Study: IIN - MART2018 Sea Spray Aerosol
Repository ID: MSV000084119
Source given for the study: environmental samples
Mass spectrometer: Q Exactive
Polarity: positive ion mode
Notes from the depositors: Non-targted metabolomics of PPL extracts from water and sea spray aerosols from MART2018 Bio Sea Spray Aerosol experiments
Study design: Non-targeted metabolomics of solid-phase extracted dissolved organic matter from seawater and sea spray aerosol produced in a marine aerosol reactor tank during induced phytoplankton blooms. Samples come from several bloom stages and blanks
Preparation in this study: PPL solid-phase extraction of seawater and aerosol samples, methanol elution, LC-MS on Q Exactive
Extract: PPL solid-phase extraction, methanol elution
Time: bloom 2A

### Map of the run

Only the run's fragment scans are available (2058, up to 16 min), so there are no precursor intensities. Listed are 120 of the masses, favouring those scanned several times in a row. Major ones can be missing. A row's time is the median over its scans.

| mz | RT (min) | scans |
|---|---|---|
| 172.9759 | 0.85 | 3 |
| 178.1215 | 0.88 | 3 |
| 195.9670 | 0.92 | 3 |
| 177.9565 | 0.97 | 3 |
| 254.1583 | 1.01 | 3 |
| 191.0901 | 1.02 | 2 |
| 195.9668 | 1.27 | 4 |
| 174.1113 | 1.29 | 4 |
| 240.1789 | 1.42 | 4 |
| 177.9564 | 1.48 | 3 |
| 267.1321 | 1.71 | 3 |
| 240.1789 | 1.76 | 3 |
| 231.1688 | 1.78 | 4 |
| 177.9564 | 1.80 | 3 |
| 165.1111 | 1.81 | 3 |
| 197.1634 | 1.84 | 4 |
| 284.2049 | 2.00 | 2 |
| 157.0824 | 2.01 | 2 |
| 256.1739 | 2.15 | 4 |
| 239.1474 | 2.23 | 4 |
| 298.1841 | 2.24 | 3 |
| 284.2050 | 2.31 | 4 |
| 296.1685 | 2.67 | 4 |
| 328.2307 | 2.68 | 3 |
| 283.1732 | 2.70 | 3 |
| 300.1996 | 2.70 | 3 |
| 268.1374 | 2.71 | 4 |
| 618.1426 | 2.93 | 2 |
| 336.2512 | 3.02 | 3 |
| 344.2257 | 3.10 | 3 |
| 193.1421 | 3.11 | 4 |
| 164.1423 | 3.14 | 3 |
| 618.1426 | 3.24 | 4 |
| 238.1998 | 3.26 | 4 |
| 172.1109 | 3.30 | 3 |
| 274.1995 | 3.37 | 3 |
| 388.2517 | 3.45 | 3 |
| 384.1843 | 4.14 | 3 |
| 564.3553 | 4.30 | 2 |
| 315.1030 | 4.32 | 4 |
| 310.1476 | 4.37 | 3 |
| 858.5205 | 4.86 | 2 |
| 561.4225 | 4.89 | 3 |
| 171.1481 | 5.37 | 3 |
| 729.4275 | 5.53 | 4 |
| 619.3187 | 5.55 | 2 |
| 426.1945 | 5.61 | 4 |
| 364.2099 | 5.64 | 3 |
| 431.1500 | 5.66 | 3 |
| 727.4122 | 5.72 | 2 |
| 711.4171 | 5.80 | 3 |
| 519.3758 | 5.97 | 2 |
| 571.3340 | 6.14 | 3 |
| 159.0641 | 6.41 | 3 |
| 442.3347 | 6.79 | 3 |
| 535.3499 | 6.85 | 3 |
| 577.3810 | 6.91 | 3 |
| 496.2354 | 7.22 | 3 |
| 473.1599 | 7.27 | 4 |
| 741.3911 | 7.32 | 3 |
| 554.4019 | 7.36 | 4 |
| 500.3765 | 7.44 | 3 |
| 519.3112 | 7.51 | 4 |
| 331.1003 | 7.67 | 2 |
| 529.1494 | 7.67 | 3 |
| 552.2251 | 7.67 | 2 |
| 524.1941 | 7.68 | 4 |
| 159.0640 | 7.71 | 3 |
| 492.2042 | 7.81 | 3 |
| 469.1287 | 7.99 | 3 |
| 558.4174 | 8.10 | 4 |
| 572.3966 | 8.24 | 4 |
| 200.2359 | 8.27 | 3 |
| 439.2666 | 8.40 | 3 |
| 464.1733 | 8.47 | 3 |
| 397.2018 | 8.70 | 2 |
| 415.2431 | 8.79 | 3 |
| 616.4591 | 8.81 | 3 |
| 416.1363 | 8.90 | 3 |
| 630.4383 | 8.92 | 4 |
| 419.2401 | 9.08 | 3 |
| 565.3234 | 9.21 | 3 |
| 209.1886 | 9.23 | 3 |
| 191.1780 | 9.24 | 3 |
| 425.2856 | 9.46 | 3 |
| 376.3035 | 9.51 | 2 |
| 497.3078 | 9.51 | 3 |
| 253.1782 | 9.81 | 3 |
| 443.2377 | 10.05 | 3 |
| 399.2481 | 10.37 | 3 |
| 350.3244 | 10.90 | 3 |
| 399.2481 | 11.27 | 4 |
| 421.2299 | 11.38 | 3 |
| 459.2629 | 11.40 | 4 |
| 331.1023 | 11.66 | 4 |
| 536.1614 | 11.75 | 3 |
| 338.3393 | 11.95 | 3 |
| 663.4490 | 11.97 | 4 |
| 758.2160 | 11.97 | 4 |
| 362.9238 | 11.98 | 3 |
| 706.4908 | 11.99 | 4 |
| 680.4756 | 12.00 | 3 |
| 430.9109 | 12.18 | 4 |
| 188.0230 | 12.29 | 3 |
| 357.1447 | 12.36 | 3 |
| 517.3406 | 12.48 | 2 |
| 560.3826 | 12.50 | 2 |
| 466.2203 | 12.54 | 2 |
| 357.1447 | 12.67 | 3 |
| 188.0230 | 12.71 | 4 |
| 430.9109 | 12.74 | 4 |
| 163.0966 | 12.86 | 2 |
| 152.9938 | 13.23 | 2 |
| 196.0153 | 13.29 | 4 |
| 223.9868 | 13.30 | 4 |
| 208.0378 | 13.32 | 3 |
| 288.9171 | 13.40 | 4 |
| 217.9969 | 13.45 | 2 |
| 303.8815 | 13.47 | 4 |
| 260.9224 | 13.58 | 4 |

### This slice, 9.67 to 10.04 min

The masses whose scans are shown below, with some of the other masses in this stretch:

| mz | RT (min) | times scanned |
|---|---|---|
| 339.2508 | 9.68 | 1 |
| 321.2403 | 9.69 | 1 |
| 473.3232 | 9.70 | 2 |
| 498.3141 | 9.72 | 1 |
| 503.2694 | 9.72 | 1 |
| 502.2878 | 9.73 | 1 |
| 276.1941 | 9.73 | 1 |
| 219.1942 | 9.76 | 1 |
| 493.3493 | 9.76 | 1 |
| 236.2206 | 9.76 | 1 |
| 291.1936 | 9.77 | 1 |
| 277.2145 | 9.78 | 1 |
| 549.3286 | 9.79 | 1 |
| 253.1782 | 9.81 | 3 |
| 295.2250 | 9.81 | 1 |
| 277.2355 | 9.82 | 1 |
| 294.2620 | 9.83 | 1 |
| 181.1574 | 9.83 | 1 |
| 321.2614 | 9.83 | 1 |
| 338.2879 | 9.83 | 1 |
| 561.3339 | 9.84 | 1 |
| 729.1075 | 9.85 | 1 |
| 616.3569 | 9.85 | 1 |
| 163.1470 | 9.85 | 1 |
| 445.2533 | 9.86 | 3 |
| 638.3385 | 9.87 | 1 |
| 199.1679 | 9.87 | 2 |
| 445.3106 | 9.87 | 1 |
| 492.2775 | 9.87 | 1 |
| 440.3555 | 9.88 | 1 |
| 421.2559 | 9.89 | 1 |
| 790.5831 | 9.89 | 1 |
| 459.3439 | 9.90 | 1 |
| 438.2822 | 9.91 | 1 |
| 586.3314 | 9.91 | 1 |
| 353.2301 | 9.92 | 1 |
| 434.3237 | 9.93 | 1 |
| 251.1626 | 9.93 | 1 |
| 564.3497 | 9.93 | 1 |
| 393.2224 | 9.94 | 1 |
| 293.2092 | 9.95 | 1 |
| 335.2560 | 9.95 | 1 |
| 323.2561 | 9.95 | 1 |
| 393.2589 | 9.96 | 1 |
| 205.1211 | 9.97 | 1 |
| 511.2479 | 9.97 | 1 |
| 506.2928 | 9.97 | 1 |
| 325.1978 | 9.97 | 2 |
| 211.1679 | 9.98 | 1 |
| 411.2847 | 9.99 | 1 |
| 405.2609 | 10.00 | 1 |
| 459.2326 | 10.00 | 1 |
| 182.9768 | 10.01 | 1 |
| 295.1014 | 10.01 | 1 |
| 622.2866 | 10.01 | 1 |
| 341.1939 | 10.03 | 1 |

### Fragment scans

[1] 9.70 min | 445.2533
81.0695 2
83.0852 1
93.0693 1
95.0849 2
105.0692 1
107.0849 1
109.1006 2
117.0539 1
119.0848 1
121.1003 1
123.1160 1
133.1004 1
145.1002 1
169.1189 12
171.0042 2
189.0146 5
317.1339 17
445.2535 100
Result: Likely formula C24H38O6 ([M+Na]+, ion C24H38NaO6+). Confidence 0.99.
Annotated peaks:
- 81.0695 C6H9+
- 83.0852 C6H11+
- 93.0693 C7H9+
- 95.0849 C7H11+
- 105.0692 C8H9+
- 107.0849 C8H11+
- 109.1006 C8H13+
- 117.0539 C5H9O3+
- 119.0848 C9H11+
- 121.1003 C9H13+
- 123.1160 C9H15+
- 133.1004 C10H13+
- 145.1002 C11H13+
- 169.1189 C8H18NaO2+
- 189.0146 C8H6NaO4+
- 317.1339 C16H22NaO5+ (loss of C8H16O)
- 445.2535 C24H38NaO6+ precursor
Candidates for C24H38O6 [M+Na]+, with the chance of each:
- bis(8-hydroxyoctyl) benzene-1,2-dicarboxylate, O=C(OCCCCCCCCO)c1ccccc1C(=O)OCCCCCCCCO, p=0.21
- something else, p=0.79

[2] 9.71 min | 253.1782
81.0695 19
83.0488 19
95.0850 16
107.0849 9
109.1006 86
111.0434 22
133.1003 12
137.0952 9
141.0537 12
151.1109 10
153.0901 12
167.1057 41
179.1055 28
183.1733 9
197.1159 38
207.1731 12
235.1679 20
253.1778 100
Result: Likely formula C15H24O3 ([M+H]+, ion C15H25O3+). This scan alone may not settle the call. Confidence 0.78.
Annotated peaks:
- 81.0695 C6H9+ (loss of C9H16O3)
- 83.0488 C5H7O+ (loss of C10H18O2)
- 95.0850 C7H11+ (loss of C8H14O3)
- 107.0849 C8H11+ (loss of C7H14O3)
- 109.1006 C8H13+ (loss of C7H12O3)
- 111.0434 C6H7O2+ (loss of C9H18O)
- 133.1003 C10H13+ (loss of C5H12O3)
- 137.0952 C9H13O+ (loss of C6H12O2)
- 141.0537 C7H9O3+ (loss of C8H16)
- 151.1109 C10H15O+ (loss of C5H10O2)
- 153.0901 C9H13O2+ (loss of C6H12O)
- 167.1057 C10H15O2+ (loss of C5H10O)
- 179.1055 C11H15O2+ (loss of C4H10O)
- 183.1733 C12H23O+ (loss of C3H2O2)
- 197.1159 C11H17O3+ (loss of C4H8)
- 207.1731 C14H23O+ (loss of CH2O2)
- 235.1679 C15H23O2+ (loss of H2O)
- 253.1778 C15H25O3+ precursor

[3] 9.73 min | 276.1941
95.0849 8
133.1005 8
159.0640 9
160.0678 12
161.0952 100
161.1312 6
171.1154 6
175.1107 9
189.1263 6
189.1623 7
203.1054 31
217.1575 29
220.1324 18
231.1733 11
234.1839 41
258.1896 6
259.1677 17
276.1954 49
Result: Ion formula C17H26NO2+; adduct and structure open. Confidence 0.98.
Annotated peaks:
- 95.0849 C7H11+ (loss of C10H15NO2)
- 133.1005 C10H13+ (loss of C7H13NO2)
- 161.0952 C11H13O+ (loss of C6H13NO)
- 161.1312 C12H17+ (loss of C5H9NO2)
- 171.1154 C13H15+ (loss of C4H11NO2)
- 175.1107 C12H15O+ (loss of C5H11NO)
- 189.1263 C13H17O+ (loss of C4H9NO)
- 189.1623 C14H21+ (loss of C3H5NO2)
- 203.1054 C13H15O2+ (loss of C4H11N)
- 217.1575 C15H21O+ (loss of C2H5NO)
- 220.1324 C13H18NO2+ (loss of C4H8)
- 231.1733 C16H23O+ (loss of CH3NO)
- 234.1839 C15H24NO+ (loss of C2H2O)
- 259.1677 C17H23O2+ (loss of NH3)
- 276.1954 C17H26NO2+ precursor

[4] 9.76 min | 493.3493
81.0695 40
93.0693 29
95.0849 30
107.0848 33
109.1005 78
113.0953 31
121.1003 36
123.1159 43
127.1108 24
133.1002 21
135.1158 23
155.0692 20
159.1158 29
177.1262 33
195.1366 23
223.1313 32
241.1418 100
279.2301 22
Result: The ion is best explained as C29H49O6+.
Annotated peaks:
- 81.0695 C6H9+
- 93.0693 C7H9+
- 95.0849 C7H11+
- 107.0848 C8H11+
- 109.1005 C8H13+
- 113.0953 C7H13O+
- 121.1003 C9H13+
- 123.1159 C9H15+
- 127.1108 C8H15O+
- 133.1002 C10H13+
- 135.1158 C10H15+
- 155.0692 C8H11O3+
- 159.1158 C12H15+
- 177.1262 C12H17O+
- 195.1366 C12H19O2+
- 223.1313 C13H19O3+
- 241.1418 C13H21O4+
- 279.2301 C18H31O2+

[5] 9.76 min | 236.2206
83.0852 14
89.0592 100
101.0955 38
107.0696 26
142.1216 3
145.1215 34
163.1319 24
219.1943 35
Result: Likely 1-[2-(2-butoxyethoxy)ethoxy]butane, CCCCOCCOCCOCCCC (C12H26O3, [M+NH4]+). Confidence 0.80.
Annotated peaks:
- 83.0852 C6H11+
- 101.0955 C6H13O+ (piece *CCOCCCC)
- 107.0696 C4H11O3+ (loss of C8H19N)
- 163.1319 C8H19O3+ (piece *OCCOCCOCCCC)
- 219.1943 C12H27O3+ (loss of NH3)
Candidates for C12H26O3 [M+NH4]+, with the chance of each:
- 1-[2-(2-butoxyethoxy)ethoxy]butane, CCCCOCCOCCOCCCC, p=0.80
- something else, p=0.20

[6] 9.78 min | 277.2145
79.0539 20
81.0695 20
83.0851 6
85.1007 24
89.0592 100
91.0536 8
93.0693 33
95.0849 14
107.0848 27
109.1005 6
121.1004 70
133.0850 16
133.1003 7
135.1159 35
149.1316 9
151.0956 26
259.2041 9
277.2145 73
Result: Ion formula C18H29O2+; adduct and structure open. Confidence 1.00.
Annotated peaks:
- 79.0539 C6H7+ (loss of C12H22O2)
- 81.0695 C6H9+ (loss of C12H20O2)
- 83.0851 C6H11+ (loss of C12H18O2)
- 85.1007 C6H13+ (loss of C12H16O2)
- 91.0536 C7H7+ (loss of C11H22O2)
- 93.0693 C7H9+ (loss of C11H20O2)
- 95.0849 C7H11+ (loss of C11H18O2)
- 107.0848 C8H11+ (loss of C10H18O2)
- 109.1005 C8H13+ (loss of C10H16O2)
- 121.1004 C9H13+ (loss of C9H16O2)
- 133.1003 C10H13+ (loss of C8H16O2)
- 135.1159 C10H15+ (loss of C8H14O2)
- 149.1316 C11H17+ (loss of C7H12O2)
- 259.2041 C18H27O+ (loss of H2O)
- 277.2145 C18H29O2+ precursor

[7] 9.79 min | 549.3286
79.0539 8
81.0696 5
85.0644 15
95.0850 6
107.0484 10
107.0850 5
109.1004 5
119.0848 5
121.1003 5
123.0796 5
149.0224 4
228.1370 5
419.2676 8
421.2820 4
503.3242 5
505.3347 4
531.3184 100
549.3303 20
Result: Likely formula C33H44N2O5 ([M+H]+, ion C33H45N2O5+). Confidence 0.76.
Annotated peaks:
- 79.0539 C6H7+
- 81.0696 C6H9+
- 85.0644 C5H9O+
- 95.0850 C7H11+
- 107.0484 C7H7O+
- 107.0850 C8H11+
- 109.1004 C8H13+
- 119.0848 C9H11+
- 121.1003 C9H13+
- 123.0796 C8H11O+
- 149.0224 C8H5O3+
- 228.1370 C15H18NO+
- 419.2676 C27H35N2O2+ (loss of C6H10O3)
- 421.2820 C27H37N2O2+ (loss of C6H8O3)
- 503.3242 C32H43N2O3+ (loss of CH2O2)
- 531.3184 C33H43N2O4+ (loss of H2O)
- 549.3303 C33H45N2O5+ precursor

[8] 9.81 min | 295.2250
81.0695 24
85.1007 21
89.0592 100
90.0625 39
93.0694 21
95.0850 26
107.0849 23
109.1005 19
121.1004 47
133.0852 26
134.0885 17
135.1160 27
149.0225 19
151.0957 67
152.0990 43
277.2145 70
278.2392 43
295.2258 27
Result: Likely formula C18H30O3 ([M+H]+, ion C18H31O3+). Confidence 0.86.
Annotated peaks:
- 81.0695 C6H9+
- 85.1007 C6H13+
- 93.0694 C7H9+
- 95.0850 C7H11+
- 107.0849 C8H11+ (loss of C10H20O3)
- 109.1005 C8H13+ (loss of C10H18O3)
- 121.1004 C9H13+ (loss of C9H18O3)
- 135.1160 C10H15+ (loss of C8H16O3)
- 277.2145 C18H29O2+ (loss of H2O)
- 295.2258 C18H31O3+ precursor

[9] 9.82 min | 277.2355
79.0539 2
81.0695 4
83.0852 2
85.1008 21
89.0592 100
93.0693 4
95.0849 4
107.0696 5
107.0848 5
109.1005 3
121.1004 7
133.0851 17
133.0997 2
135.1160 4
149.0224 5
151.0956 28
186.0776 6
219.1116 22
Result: Tentatively 2-[2-(2-nonoxyethoxy)ethoxy]ethanol, CCCCCCCCCOCCOCCOCCO (C15H32O4, [M+H]+). Confidence 0.63.
Annotated peaks:
- 85.1008 C6H13+ (loss of C9H20O4)
- 93.0693 C7H9+
- 107.0696 C4H11O3+ (loss of C11H22O)
- 107.0848 C8H11+
- 121.1004 C9H13+
- 135.1160 C10H15+
- 151.0956 C6H15O4+ (loss of C9H18)
Candidates for C15H32O4 [M+H]+, with the chance of each:
- 2-[2-(2-nonoxyethoxy)ethoxy]ethanol, CCCCCCCCCOCCOCCOCCO, p=0.63
- something else, p=0.37

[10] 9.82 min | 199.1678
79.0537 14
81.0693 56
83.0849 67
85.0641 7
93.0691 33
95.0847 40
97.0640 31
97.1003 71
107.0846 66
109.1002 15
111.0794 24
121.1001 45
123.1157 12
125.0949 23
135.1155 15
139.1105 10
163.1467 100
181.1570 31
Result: Tentatively 5-Dodecanolide, CCCCCCCC1CCCC(=O)O1 (C12H22O2, [M+H]+). Confidence 0.70. Likely class: Lactones.
Annotated peaks:
- 79.0537 C6H7+
- 81.0693 C6H9+ (loss of C6H14O2)
- 83.0849 C6H11+ (loss of C6H12O2)
- 85.0641 C5H9O+ (loss of C7H14O)
- 93.0691 C7H9+
- 95.0847 C7H11+ (loss of C5H12O2)
- 97.0640 C6H9O+ (loss of C6H14O)
- 97.1003 C7H13+ (loss of C5H10O2)
- 107.0846 C8H11+
- 109.1002 C8H13+ (loss of C4H10O2)
- 111.0794 C7H11O+ (loss of C5H12O)
- 121.1001 C9H13+
- 123.1157 C9H15+ (loss of C3H8O2)
- 125.0949 C8H13O+ (loss of C4H10O)
- 135.1155 C10H15+
- 139.1105 C9H15O+ (loss of C3H8O)
- 163.1467 C12H19+ (loss of 2 H2O)
- 181.1570 C12H21O+ (loss of H2O)
Candidates for C12H22O2 [M+H]+, with the chance of each:
- 5-Dodecanolide, CCCCCCCC1CCCC(=O)O1, p=0.70
- gamma-Dodecalactone, CCCCCCCCC1CCC(=O)O1, p=0.05
- 7-Hexyloxepan-2-one, CCCCCCC1CCCCC(=O)O1, p=0.05
- something else, p=0.20

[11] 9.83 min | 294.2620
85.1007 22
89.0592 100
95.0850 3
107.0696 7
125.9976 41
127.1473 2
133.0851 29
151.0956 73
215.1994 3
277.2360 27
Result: Comes out with scan 9, and together they fit one molecule, C15H32O4, as [M+H]+ there and [M+NH4]+ here. That would make the ion C15H36NO4+.
Annotated peaks:
- 85.1007 C6H13+
- 107.0696 C4H11O3+ (loss of C11H25NO)
- 151.0956 C6H15O4+ (loss of C9H21N)
- 277.2360 C15H33O4+ (loss of NH3)
Candidates for C15H32O4 [M+NH4]+, with the chance of each:
- 2-[2-(2-nonoxyethoxy)ethoxy]ethanol, CCCCCCCCCOCCOCCOCCO, p=0.45
- 2-[2-[2-(7-methyloctoxy)ethoxy]ethoxy]ethanol, CC(C)CCCCCCOCCOCCOCCO, p=0.04
- something else, p=0.51

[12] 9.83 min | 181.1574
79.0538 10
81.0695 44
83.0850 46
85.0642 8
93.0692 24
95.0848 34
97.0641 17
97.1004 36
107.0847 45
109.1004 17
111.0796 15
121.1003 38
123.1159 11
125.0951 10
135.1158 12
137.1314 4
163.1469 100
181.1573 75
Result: Appears at about the same time as scan 10, and together they fit one molecule, C12H22O2, as [M+H]+ there and [M+H-H2O]+ here. The ion is then C12H21O+.
Annotated peaks:
- 79.0538 C6H7+ (loss of C6H14O)
- 81.0695 C6H9+ (loss of C6H12O)
- 83.0850 C6H11+ (loss of C6H10O)
- 85.0642 C5H9O+ (loss of C7H12)
- 93.0692 C7H9+ (loss of C5H12O)
- 95.0848 C7H11+ (loss of C5H10O)
- 97.0641 C6H9O+ (loss of C6H12)
- 97.1004 C7H13+ (loss of C5H8O)
- 107.0847 C8H11+ (loss of C4H10O)
- 109.1004 C8H13+ (loss of C4H8O)
- 111.0796 C7H11O+ (loss of C5H10)
- 121.1003 C9H13+ (loss of C3H8O)
- 123.1159 C9H15+ (loss of C3H6O)
- 125.0951 C8H13O+ (loss of C4H8)
- 135.1158 C10H15+ (loss of C2H6O)
- 137.1314 C10H17+ (loss of C2H4O)
- 163.1469 C12H19+ (loss of H2O)
- 181.1573 C12H21O+ precursor

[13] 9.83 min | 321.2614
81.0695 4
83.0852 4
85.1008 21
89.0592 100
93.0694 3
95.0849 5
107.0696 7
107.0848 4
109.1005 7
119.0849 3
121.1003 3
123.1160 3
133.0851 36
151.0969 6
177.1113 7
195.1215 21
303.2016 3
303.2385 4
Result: [M+H]+ of C17H36O5; a weak lead is 2-[2-[2-(2-nonoxyethoxy)ethoxy]ethoxy]ethanol, CCCCCCCCCOCCOCCOCCOCCO or something close to it. Confidence 0.50. Likely class: Organooxygen compounds.
Annotated peaks:
- 81.0695 C6H9+
- 85.1008 C6H13+
- 95.0849 C7H11+
- 107.0696 C4H11O3+
- 109.1005 C8H13+
- 195.1215 C8H19O5+ (loss of C9H18)
Candidates for C17H36O5 [M+H]+, with the chance of each:
- 2-[2-[2-(2-nonoxyethoxy)ethoxy]ethoxy]ethanol, CCCCCCCCCOCCOCCOCCOCCO, p=0.20
- something else, p=0.80

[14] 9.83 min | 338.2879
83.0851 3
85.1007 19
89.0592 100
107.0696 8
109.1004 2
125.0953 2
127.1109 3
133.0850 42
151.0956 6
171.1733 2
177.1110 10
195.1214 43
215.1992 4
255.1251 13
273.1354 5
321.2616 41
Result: Appears at about the same time as scan 13, and the two masses fit one molecule, C17H36O5, as [M+H]+ there and [M+NH4]+ here. So this ion is probably C17H40NO5+.
Annotated peaks:
- 85.1007 C6H13+
- 107.0696 C4H11O3+
- 151.0956 C6H15O4+ (loss of C11H25NO)
- 195.1214 C8H19O5+ (loss of C9H21N)
- 321.2616 C17H37O5+ (loss of NH3)
Candidates for C17H36O5 [M+NH4]+, with the chance of each:
- 2-[2-[2-(2-nonoxyethoxy)ethoxy]ethoxy]ethanol, CCCCCCCCCOCCOCCOCCOCCO, p=0.34
- 2-[2-[2-[2-(7-methyloctoxy)ethoxy]ethoxy]ethoxy]ethanol, CC(C)CCCCCCOCCOCCOCCOCCO, p=0.06
- something else, p=0.60

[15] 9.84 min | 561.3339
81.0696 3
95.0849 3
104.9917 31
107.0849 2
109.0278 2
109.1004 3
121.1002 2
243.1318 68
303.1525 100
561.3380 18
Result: Candidate ion formulas, none certain: C29H54O6PS+ 0.14.

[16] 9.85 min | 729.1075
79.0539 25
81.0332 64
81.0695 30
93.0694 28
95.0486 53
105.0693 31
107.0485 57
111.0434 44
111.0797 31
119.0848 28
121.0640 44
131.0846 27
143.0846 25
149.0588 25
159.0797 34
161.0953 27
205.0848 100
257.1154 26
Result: By mass alone: 143.0846 C11H11+, 131.0846 C10H11+, 121.0640 C8H9O+, 119.0848 C9H11+, 111.0797 C7H11O+, 111.0434 C6H7O2+, 107.0485 C7H7O+, 105.0693 C8H9+, 95.0486 C6H7O+, 93.0694 C7H9+, 81.0695 C6H9+, 81.0332 C5H5O+, 79.0539 C6H7+. Candidate ion formulas, none certain: C22H34O25P+ 0.36; C27H30NaO22+ 0.19; C29H29O22+ 0.19.

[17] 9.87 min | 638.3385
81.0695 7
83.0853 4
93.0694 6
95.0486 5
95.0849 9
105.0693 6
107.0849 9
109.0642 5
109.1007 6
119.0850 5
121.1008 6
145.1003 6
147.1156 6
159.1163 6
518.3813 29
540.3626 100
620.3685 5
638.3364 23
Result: Likely formula C31H54NO9P ([M+Na]+, ion C31H54NNaO9P+). Confidence 0.74.
Annotated peaks:
- 81.0695 C6H9+
- 83.0853 C6H11+
- 93.0694 C7H9+
- 95.0486 C6H7O+
- 95.0849 C7H11+
- 105.0693 C8H9+
- 107.0849 C8H11+
- 109.0642 C7H9O+
- 109.1007 C8H13+
- 119.0850 C9H11+
- 121.1008 C9H13+
- 145.1003 C11H13+
- 147.1156 C11H15+
- 159.1163 C12H15+
- 540.3626 C31H51NNaO5+ (loss of H3PO4)
- 638.3364 C31H54NNaO9P+ precursor

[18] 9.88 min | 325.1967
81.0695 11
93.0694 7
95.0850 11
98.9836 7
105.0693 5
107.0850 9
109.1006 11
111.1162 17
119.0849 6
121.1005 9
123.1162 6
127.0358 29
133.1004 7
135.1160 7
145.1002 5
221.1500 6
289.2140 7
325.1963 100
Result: Tentative composition C16H30NaO5+. This spectrum alone may not be enough to confirm it. Confidence 0.62.
Annotated peaks:
- 81.0695 C6H9+
- 93.0694 C7H9+
- 95.0850 C7H11+
- 105.0693 C8H9+
- 107.0850 C8H11+
- 109.1006 C8H13+
- 111.1162 C8H15+
- 119.0849 C9H11+
- 121.1005 C9H13+
- 123.1162 C9H15+
- 127.0358 C4H8NaO3+ (loss of C12H22O2)
- 133.1004 C10H13+
- 135.1160 C10H15+
- 145.1002 C11H13+
- 221.1500 C12H22NaO2+ (loss of C4H8O3)
- 325.1963 C16H30NaO5+ precursor

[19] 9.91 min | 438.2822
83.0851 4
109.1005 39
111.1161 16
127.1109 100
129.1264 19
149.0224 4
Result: Tentative composition C24H40NO6+. Confidence 0.85.
Annotated peaks:
- 83.0851 C6H11+
- 109.1005 C8H13+
- 111.1161 C8H15+
- 127.1109 C8H15O+
- 129.1264 C8H17O+
- 149.0224 C8H5O3+

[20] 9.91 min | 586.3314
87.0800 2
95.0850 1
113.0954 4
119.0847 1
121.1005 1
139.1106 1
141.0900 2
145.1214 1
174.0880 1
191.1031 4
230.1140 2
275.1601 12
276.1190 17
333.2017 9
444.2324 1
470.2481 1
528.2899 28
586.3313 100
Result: Tentative composition C31H49NNaO8+. Confidence 0.68.
Annotated peaks:
- 87.0800 C5H11O+
- 113.0954 C7H13O+
- 141.0900 C8H13O2+
- 191.1031 C10H16NaO2+
- 230.1140 C12H17NNaO2+
- 275.1601 C15H24NaO3+
- 276.1190 C13H19NNaO4+
- 333.2017 C18H30NaO4+
- 444.2324 C23H35NNaO6+ (loss of C8H14O2)
- 528.2899 C28H43NNaO7+ (loss of C3H6O)
- 586.3313 C31H49NNaO8+ precursor

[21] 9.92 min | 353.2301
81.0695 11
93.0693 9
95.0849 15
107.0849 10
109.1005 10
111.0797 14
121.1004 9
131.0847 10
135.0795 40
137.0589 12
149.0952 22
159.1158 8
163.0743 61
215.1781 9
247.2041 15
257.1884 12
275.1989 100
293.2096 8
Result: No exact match. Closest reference: FA 18:2;O3 ([M+H-H2O]+ 311.2217), shifted by +42.0106 (+C2H2O). 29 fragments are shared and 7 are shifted. Ion formula C20H33O5+. The scaffold is a hypothesis.
Annotated peaks:
- 81.0695 C6H9+
- 93.0693 C7H9+
- 95.0849 C7H11+
- 107.0849 C8H11+
- 109.1005 C8H13+
- 111.0797 C7H11O+
- 121.1004 C9H13+
- 131.0847 C10H11+
- 135.0795 C9H11O+
- 137.0589 C8H9O2+
- 149.0952 C10H13O+
- 159.1158 C12H15+ (loss of C8H18O5)
- 257.1884 C18H25O+
- 275.1989 C18H27O2+ (loss of C2H6O3)
- 293.2096 C18H29O3+ (loss of C2H4O2)

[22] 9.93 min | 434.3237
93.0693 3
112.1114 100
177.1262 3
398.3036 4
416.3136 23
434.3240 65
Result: Ion formula C26H44NO4+; adduct and structure open. Confidence 1.00. Likely class: Steroids and steroid derivatives.
Annotated peaks:
- 112.1114 C7H14N+
- 416.3136 C26H42NO3+ (loss of H2O)
- 434.3240 C26H44NO4+ precursor

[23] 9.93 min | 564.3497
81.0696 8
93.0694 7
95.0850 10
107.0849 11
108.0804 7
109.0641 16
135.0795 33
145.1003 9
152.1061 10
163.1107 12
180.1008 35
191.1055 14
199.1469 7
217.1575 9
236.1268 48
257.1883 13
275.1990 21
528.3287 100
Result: Ion formula C31H50NO8+; adduct and structure open. Confidence 0.98.
Annotated peaks:
- 81.0696 C6H9+
- 93.0694 C7H9+
- 95.0850 C7H11+
- 107.0849 C8H11+
- 108.0804 C7H10N+
- 109.0641 C7H9O+
- 135.0795 C9H11O+
- 145.1003 C11H13+
- 152.1061 C9H14NO+
- 163.1107 C11H15O+
- 180.1008 C10H14NO2+
- 191.1055 C12H15O2+
- 199.1469 C15H19+
- 217.1575 C15H21O+
- 236.1268 C13H18NO3+
- 257.1883 C18H25O+
- 275.1990 C18H27O2+
- 528.3287 C31H46NO6+ (loss of 2 H2O)

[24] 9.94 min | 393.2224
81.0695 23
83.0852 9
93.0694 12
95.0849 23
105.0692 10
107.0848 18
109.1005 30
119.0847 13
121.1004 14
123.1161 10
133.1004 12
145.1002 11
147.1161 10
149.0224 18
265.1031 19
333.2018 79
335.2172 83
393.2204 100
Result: Tentative composition C20H34NaO6+. This spectrum alone may not be enough to confirm it. Confidence 0.61.
Annotated peaks:
- 81.0695 C6H9+
- 83.0852 C6H11+
- 93.0694 C7H9+
- 95.0849 C7H11+
- 105.0692 C8H9+
- 107.0848 C8H11+
- 109.1005 C8H13+
- 119.0847 C9H11+
- 121.1004 C9H13+
- 123.1161 C9H15+
- 133.1004 C10H13+
- 145.1002 C11H13+
- 147.1161 C11H15+
- 149.0224 C8H5O3+
- 265.1031 C12H18NaO5+ (loss of C8H16O)
- 333.2018 C18H30NaO4+ (loss of C2H4O2)
- 335.2172 C18H32NaO4+ (loss of C2H2O2)
- 393.2204 C20H34NaO6+ precursor
Candidates for C20H34O6 [M+Na]+, with the chance of each:
- 6-keto-PGF1a, CCCCCC(O)C=CC1C(O)CC(O)C1CC(=O)CCCCC(=O)O, p=0.14
- 19R-Hydroxy-PGE1, CC(O)CCCC(O)C=CC1C(O)CC(=O)C1CCCCCCC(=O)O, p=0.03
- O=C(O)CCCCCCC1OC1CCC1OC1CCCCCCC(=O)O, p=0.03
- something else, p=0.80

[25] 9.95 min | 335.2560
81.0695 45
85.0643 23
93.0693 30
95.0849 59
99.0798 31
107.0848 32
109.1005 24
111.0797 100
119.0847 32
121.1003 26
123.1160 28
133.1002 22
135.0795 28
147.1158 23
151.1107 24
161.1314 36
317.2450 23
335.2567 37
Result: Ion formula C21H35O3+; adduct and structure open. Possibly formed in the source. Confidence 1.00.
Annotated peaks:
- 81.0695 C6H9+
- 85.0643 C5H9O+
- 93.0693 C7H9+
- 95.0849 C7H11+
- 99.0798 C6H11O+
- 107.0848 C8H11+
- 109.1005 C8H13+
- 111.0797 C7H11O+
- 119.0847 C9H11+
- 121.1003 C9H13+
- 123.1160 C9H15+
- 133.1002 C10H13+
- 135.0795 C9H11O+
- 147.1158 C11H15+ (loss of C10H20O3)
- 151.1107 C10H15O+ (loss of C11H20O2)
- 161.1314 C12H17+ (loss of C9H18O3)
- 317.2450 C21H33O2+ (loss of H2O)
- 335.2567 C21H35O3+ precursor

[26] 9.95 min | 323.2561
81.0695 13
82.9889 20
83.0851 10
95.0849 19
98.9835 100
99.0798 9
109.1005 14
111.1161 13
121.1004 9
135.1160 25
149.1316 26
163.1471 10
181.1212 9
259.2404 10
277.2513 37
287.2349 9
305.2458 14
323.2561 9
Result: Ion formula C20H35O3+; adduct and structure open. Confidence 1.00.
Annotated peaks:
- 81.0695 C6H9+
- 83.0851 C6H11+
- 95.0849 C7H11+
- 99.0798 C6H11O+
- 109.1005 C8H13+
- 111.1161 C8H15+
- 121.1004 C9H13+
- 135.1160 C10H15+ (loss of C10H20O3)
- 149.1316 C11H17+ (loss of C9H18O3)
- 163.1471 C12H19+ (loss of C8H16O3)
- 181.1212 C11H17O2+ (loss of C9H18O)
- 259.2404 C19H31+ (loss of CH2O2 + H2O)
- 277.2513 C19H33O+ (loss of CH2O2)
- 287.2349 C20H31O+ (loss of 2 H2O)
- 305.2458 C20H33O2+ (loss of H2O)
- 323.2561 C20H35O3+ precursor

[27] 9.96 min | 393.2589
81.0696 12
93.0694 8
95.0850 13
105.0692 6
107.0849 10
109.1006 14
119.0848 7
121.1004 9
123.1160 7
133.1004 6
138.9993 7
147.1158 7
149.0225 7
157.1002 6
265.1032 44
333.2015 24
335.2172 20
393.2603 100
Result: Ion formula C21H38NaO5+; adduct and structure open. Possibly formed in the source. Confidence 0.92.
Annotated peaks:
- 81.0696 C6H9+
- 93.0694 C7H9+
- 95.0850 C7H11+
- 105.0692 C8H9+
- 107.0849 C8H11+
- 109.1006 C8H13+
- 119.0848 C9H11+
- 121.1004 C9H13+
- 123.1160 C9H15+
- 133.1004 C10H13+
- 138.9993 C4H4NaO4+
- 147.1158 C11H15+
- 157.1002 C12H13+
- 265.1032 C12H18NaO5+ (loss of C9H20)
- 333.2015 C18H30NaO4+ (loss of C3H8O)
- 335.2172 C18H32NaO4+ (loss of C3H6O)
- 393.2603 C21H38NaO5+ precursor

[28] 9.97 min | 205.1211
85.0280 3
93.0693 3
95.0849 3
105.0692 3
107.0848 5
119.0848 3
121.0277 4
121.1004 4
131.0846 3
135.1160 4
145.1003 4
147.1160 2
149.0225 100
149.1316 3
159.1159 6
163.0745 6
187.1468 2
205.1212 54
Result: Ion formula C13H17O2+; adduct and structure open. Much of the strong signal is not assigned to this ion.

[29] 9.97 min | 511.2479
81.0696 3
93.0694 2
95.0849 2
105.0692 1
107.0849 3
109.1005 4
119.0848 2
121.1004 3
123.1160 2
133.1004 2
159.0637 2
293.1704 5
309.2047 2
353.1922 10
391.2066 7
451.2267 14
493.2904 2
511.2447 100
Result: Precursor loses C2H4O2 to 451.2267. By mass alone: 133.1004 C10H13+, 123.1160 C9H15+, 121.1004 C9H13+, 119.0848 C9H11+, 109.1005 C8H13+, 107.0849 C8H11+, 105.0692 C8H9+, 95.0849 C7H11+, 93.0694 C7H9+, 81.0696 C6H9+. Candidate ion formulas, none certain: C24H40NaO10+ 0.30.

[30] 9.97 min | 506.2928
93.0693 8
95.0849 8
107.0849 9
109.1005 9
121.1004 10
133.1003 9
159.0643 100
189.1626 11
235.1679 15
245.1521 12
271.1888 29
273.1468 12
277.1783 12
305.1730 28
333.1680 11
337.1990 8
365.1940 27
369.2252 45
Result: Likely formula C24H40O10 ([M+NH4]+, ion C24H44NO10+). Confidence 0.96.
Annotated peaks:
- 93.0693 C7H9+
- 95.0849 C7H11+
- 107.0849 C8H11+
- 109.1005 C8H13+
- 121.1004 C9H13+
- 133.1003 C10H13+
- 159.0643 C7H11O4+
- 189.1626 C14H21+
- 235.1679 C15H23O2+
- 245.1521 C16H21O2+
- 271.1888 C15H27O4+
- 273.1468 C17H21O3+
- 277.1783 C17H25O3+
- 369.2252 C20H33O6+ (loss of C4H11NO4)

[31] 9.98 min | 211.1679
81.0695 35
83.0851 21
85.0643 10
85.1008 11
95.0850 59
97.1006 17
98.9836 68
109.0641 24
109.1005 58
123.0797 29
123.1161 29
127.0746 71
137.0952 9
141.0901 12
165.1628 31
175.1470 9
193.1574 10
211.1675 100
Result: Likely formula C13H22O2 ([M+H]+, ion C13H23O2+). Confidence 0.96.
Annotated peaks:
- 81.0695 C6H9+ (loss of C7H14O2)
- 83.0851 C6H11+ (loss of C7H12O2)
- 85.0643 C5H9O+ (loss of C8H14O)
- 85.1008 C6H13+ (loss of C7H10O2)
- 95.0850 C7H11+ (loss of C6H12O2)
- 97.1006 C7H13+ (loss of C6H10O2)
- 109.0641 C7H9O+ (loss of C6H14O)
- 109.1005 C8H13+ (loss of C5H10O2)
- 123.0797 C8H11O+ (loss of C5H12O)
- 123.1161 C9H15+ (loss of C4H8O2)
- 127.0746 C7H11O2+ (loss of C6H12)
- 137.0952 C9H13O+ (loss of C4H10O)
- 141.0901 C8H13O2+ (loss of C5H10)
- 165.1628 C12H21+ (loss of CH2O2)
- 175.1470 C13H19+ (loss of 2 H2O)
- 193.1574 C13H21O+ (loss of H2O)
- 211.1675 C13H23O2+ precursor

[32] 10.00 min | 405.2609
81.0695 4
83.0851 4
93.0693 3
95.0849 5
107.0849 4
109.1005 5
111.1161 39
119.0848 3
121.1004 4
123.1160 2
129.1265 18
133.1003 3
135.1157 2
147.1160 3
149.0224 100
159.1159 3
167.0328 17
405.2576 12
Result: Ion formula C24H37O5+; adduct and structure open. Confidence 0.99.
Annotated peaks:
- 81.0695 C6H9+
- 83.0851 C6H11+
- 95.0849 C7H11+
- 109.1005 C8H13+
- 111.1161 C8H15+
- 129.1265 C8H17O+
- 149.0224 C8H5O3+
- 167.0328 C8H7O4+
- 405.2576 C24H37O5+ precursor

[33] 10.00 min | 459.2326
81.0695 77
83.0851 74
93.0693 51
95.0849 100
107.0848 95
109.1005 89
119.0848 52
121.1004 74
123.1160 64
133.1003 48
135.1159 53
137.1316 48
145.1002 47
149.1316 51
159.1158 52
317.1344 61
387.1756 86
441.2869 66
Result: By mass alone: 159.1158 C12H15+, 149.1316 C11H17+, 145.1002 C11H13+, 137.1316 C10H17+, 135.1159 C10H15+, 133.1003 C10H13+, 123.1160 C9H15+, 121.1004 C9H13+, 119.0848 C9H11+, 109.1005 C8H13+, 107.0848 C8H11+, 95.0849 C7H11+, 93.0693 C7H9+, 83.0851 C6H11+, 81.0695 C6H9+. Candidate ion formulas, none certain: C19H40O10P+ 0.17.

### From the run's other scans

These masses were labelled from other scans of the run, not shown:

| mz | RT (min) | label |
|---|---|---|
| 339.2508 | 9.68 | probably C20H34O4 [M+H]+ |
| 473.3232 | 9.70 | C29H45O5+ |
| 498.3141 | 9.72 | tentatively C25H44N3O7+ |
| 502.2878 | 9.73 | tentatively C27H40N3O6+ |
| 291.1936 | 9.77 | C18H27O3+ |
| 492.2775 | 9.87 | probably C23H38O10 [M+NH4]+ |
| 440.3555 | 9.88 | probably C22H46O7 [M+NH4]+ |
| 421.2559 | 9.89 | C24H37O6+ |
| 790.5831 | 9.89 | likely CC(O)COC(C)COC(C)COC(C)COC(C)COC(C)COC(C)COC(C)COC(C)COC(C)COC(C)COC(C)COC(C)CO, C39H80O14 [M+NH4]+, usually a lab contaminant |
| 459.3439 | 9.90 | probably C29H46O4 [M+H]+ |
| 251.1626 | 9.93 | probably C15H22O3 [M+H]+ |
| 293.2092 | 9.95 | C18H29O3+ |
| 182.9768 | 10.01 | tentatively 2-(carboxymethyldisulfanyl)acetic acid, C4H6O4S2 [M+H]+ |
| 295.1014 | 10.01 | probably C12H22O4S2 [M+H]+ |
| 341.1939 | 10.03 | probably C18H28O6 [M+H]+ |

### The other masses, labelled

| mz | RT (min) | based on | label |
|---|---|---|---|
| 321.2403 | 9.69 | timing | probably [M+H-H2O]+ of the molecule that gives 339.2508 (C20H34O4) |
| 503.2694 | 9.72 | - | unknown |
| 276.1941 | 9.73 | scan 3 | C17H26NO2+ |
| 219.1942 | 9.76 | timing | probably [M+H]+ of the molecule that gives 236.2206 (likely 1-[2-(2-butoxyethoxy)ethoxy]butane), usually a lab contaminant |
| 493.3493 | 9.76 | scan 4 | C29H49O6+ |
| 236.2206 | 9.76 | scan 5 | likely 1-[2-(2-butoxyethoxy)ethoxy]butane, C12H26O3 [M+NH4]+, usually a lab contaminant |
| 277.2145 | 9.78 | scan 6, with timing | probably [M+H-H2O]+ of the molecule that gives 295.2250 (C18H30O3) |
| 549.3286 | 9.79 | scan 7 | probably C33H44N2O5 [M+H]+ |
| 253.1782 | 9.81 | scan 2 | probably C15H24O3 [M+H]+ |
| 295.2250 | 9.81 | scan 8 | probably C18H30O3 [M+H]+ |
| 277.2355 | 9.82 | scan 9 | tentatively 2-[2-(2-nonoxyethoxy)ethoxy]ethanol, C15H32O4 [M+H]+, usually a lab contaminant |
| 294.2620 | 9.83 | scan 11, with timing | probably [M+NH4]+ of the molecule that gives 277.2355 (tentatively 2-[2-(2-nonoxyethoxy)ethoxy]ethanol), usually a lab contaminant |
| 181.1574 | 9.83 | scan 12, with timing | probably [M+H-H2O]+ of the molecule that gives 199.1679 (tentatively 5-Dodecanolide) |
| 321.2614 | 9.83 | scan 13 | tentatively 2-[2-[2-(2-nonoxyethoxy)ethoxy]ethoxy]ethanol or an isomer, C17H36O5 [M+H]+, usually a lab contaminant |
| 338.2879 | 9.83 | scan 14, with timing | probably [M+NH4]+ of the molecule that gives 321.2614 (C17H36O5), usually a lab contaminant |
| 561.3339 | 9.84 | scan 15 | unknown |
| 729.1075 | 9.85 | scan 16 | unknown |
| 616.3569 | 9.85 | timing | probably [M+H]+ of the molecule that gives 638.3385 (C31H54NO9P) |
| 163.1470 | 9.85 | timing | probably [M+H-2H2O]+ of the molecule that gives 199.1679 (tentatively 5-Dodecanolide) |
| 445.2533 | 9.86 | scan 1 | probably C24H38O6 [M+Na]+ |
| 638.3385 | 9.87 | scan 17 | probably C31H54NO9P [M+Na]+ |
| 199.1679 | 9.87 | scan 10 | tentatively 5-Dodecanolide, C12H22O2 [M+H]+ |
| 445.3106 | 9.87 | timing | probably [M+Na]+ of the molecule that gives 440.3555 (C22H46O7) |
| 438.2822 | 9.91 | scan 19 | tentatively C24H40NO6+ |
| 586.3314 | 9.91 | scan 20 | tentatively C31H49NNaO8+ |
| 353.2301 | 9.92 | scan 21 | C20H33O5+ |
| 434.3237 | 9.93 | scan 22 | C26H44NO4+ |
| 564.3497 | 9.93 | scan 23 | C31H50NO8+ |
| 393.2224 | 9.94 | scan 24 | tentatively C20H34NaO6+ |
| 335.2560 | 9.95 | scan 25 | C21H35O3+ |
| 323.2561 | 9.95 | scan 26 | C20H35O3+ |
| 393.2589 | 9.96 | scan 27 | probably C21H38NaO5+ |
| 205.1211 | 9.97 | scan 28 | probably C13H17O2+ (the spectrum may be mixed) |
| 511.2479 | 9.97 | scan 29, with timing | probably [M+Na]+ of the molecule that gives 506.2928 (C24H40O10) |
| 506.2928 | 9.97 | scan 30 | probably C24H40O10 [M+NH4]+ |
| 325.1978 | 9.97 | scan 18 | tentatively C16H30NaO5+ |
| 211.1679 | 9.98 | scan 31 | probably C13H22O2 [M+H]+ |
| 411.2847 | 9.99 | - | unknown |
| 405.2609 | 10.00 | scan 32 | C24H37O5+ |
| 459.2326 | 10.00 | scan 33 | unknown |
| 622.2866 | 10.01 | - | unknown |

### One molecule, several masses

- At 9.68 min, 2 masses probably come from one molecule, C20H34O4: 339.2508 [M+H]+ and 321.2403 [M+H-H2O]+.
- At 9.76 min, 2 masses probably come from one molecule, likely 1-[2-(2-butoxyethoxy)ethoxy]butane (C12H26O3), usually a lab contaminant: 236.2206 [M+NH4]+ and 219.1942 [M+H]+.
- At 9.81 min, 2 masses probably come from one molecule, C18H30O3: 295.2250 [M+H]+ and 277.2145 [M+H-H2O]+.
- At 9.82 min, 2 masses probably come from one molecule, tentatively 2-[2-(2-nonoxyethoxy)ethoxy]ethanol (C15H32O4), usually a lab contaminant: 277.2355 [M+H]+ and 294.2620 [M+NH4]+.
- At 9.83 min, 2 masses probably come from one molecule, tentatively 2-[2-[2-(2-nonoxyethoxy)ethoxy]ethoxy]ethanol or an isomer (C17H36O5), usually a lab contaminant: 321.2614 [M+H]+ and 338.2879 [M+NH4]+.
- At 9.87 min, 2 masses probably come from one molecule, C31H54NO9P: 638.3385 [M+Na]+ and 616.3569 [M+H]+.
- At 9.87 min, 3 masses probably come from one molecule, tentatively 5-Dodecanolide (C12H22O2): 199.1679 [M+H]+, 181.1574 [M+H-H2O]+ and 163.1470 [M+H-2H2O]+.
- At 9.88 min, 2 masses probably come from one molecule, C22H46O7: 440.3555 [M+NH4]+ and 445.3106 [M+Na]+.
- At 9.97 min, 2 masses probably come from one molecule, C24H40O10: 506.2928 [M+NH4]+ and 511.2479 [M+Na]+.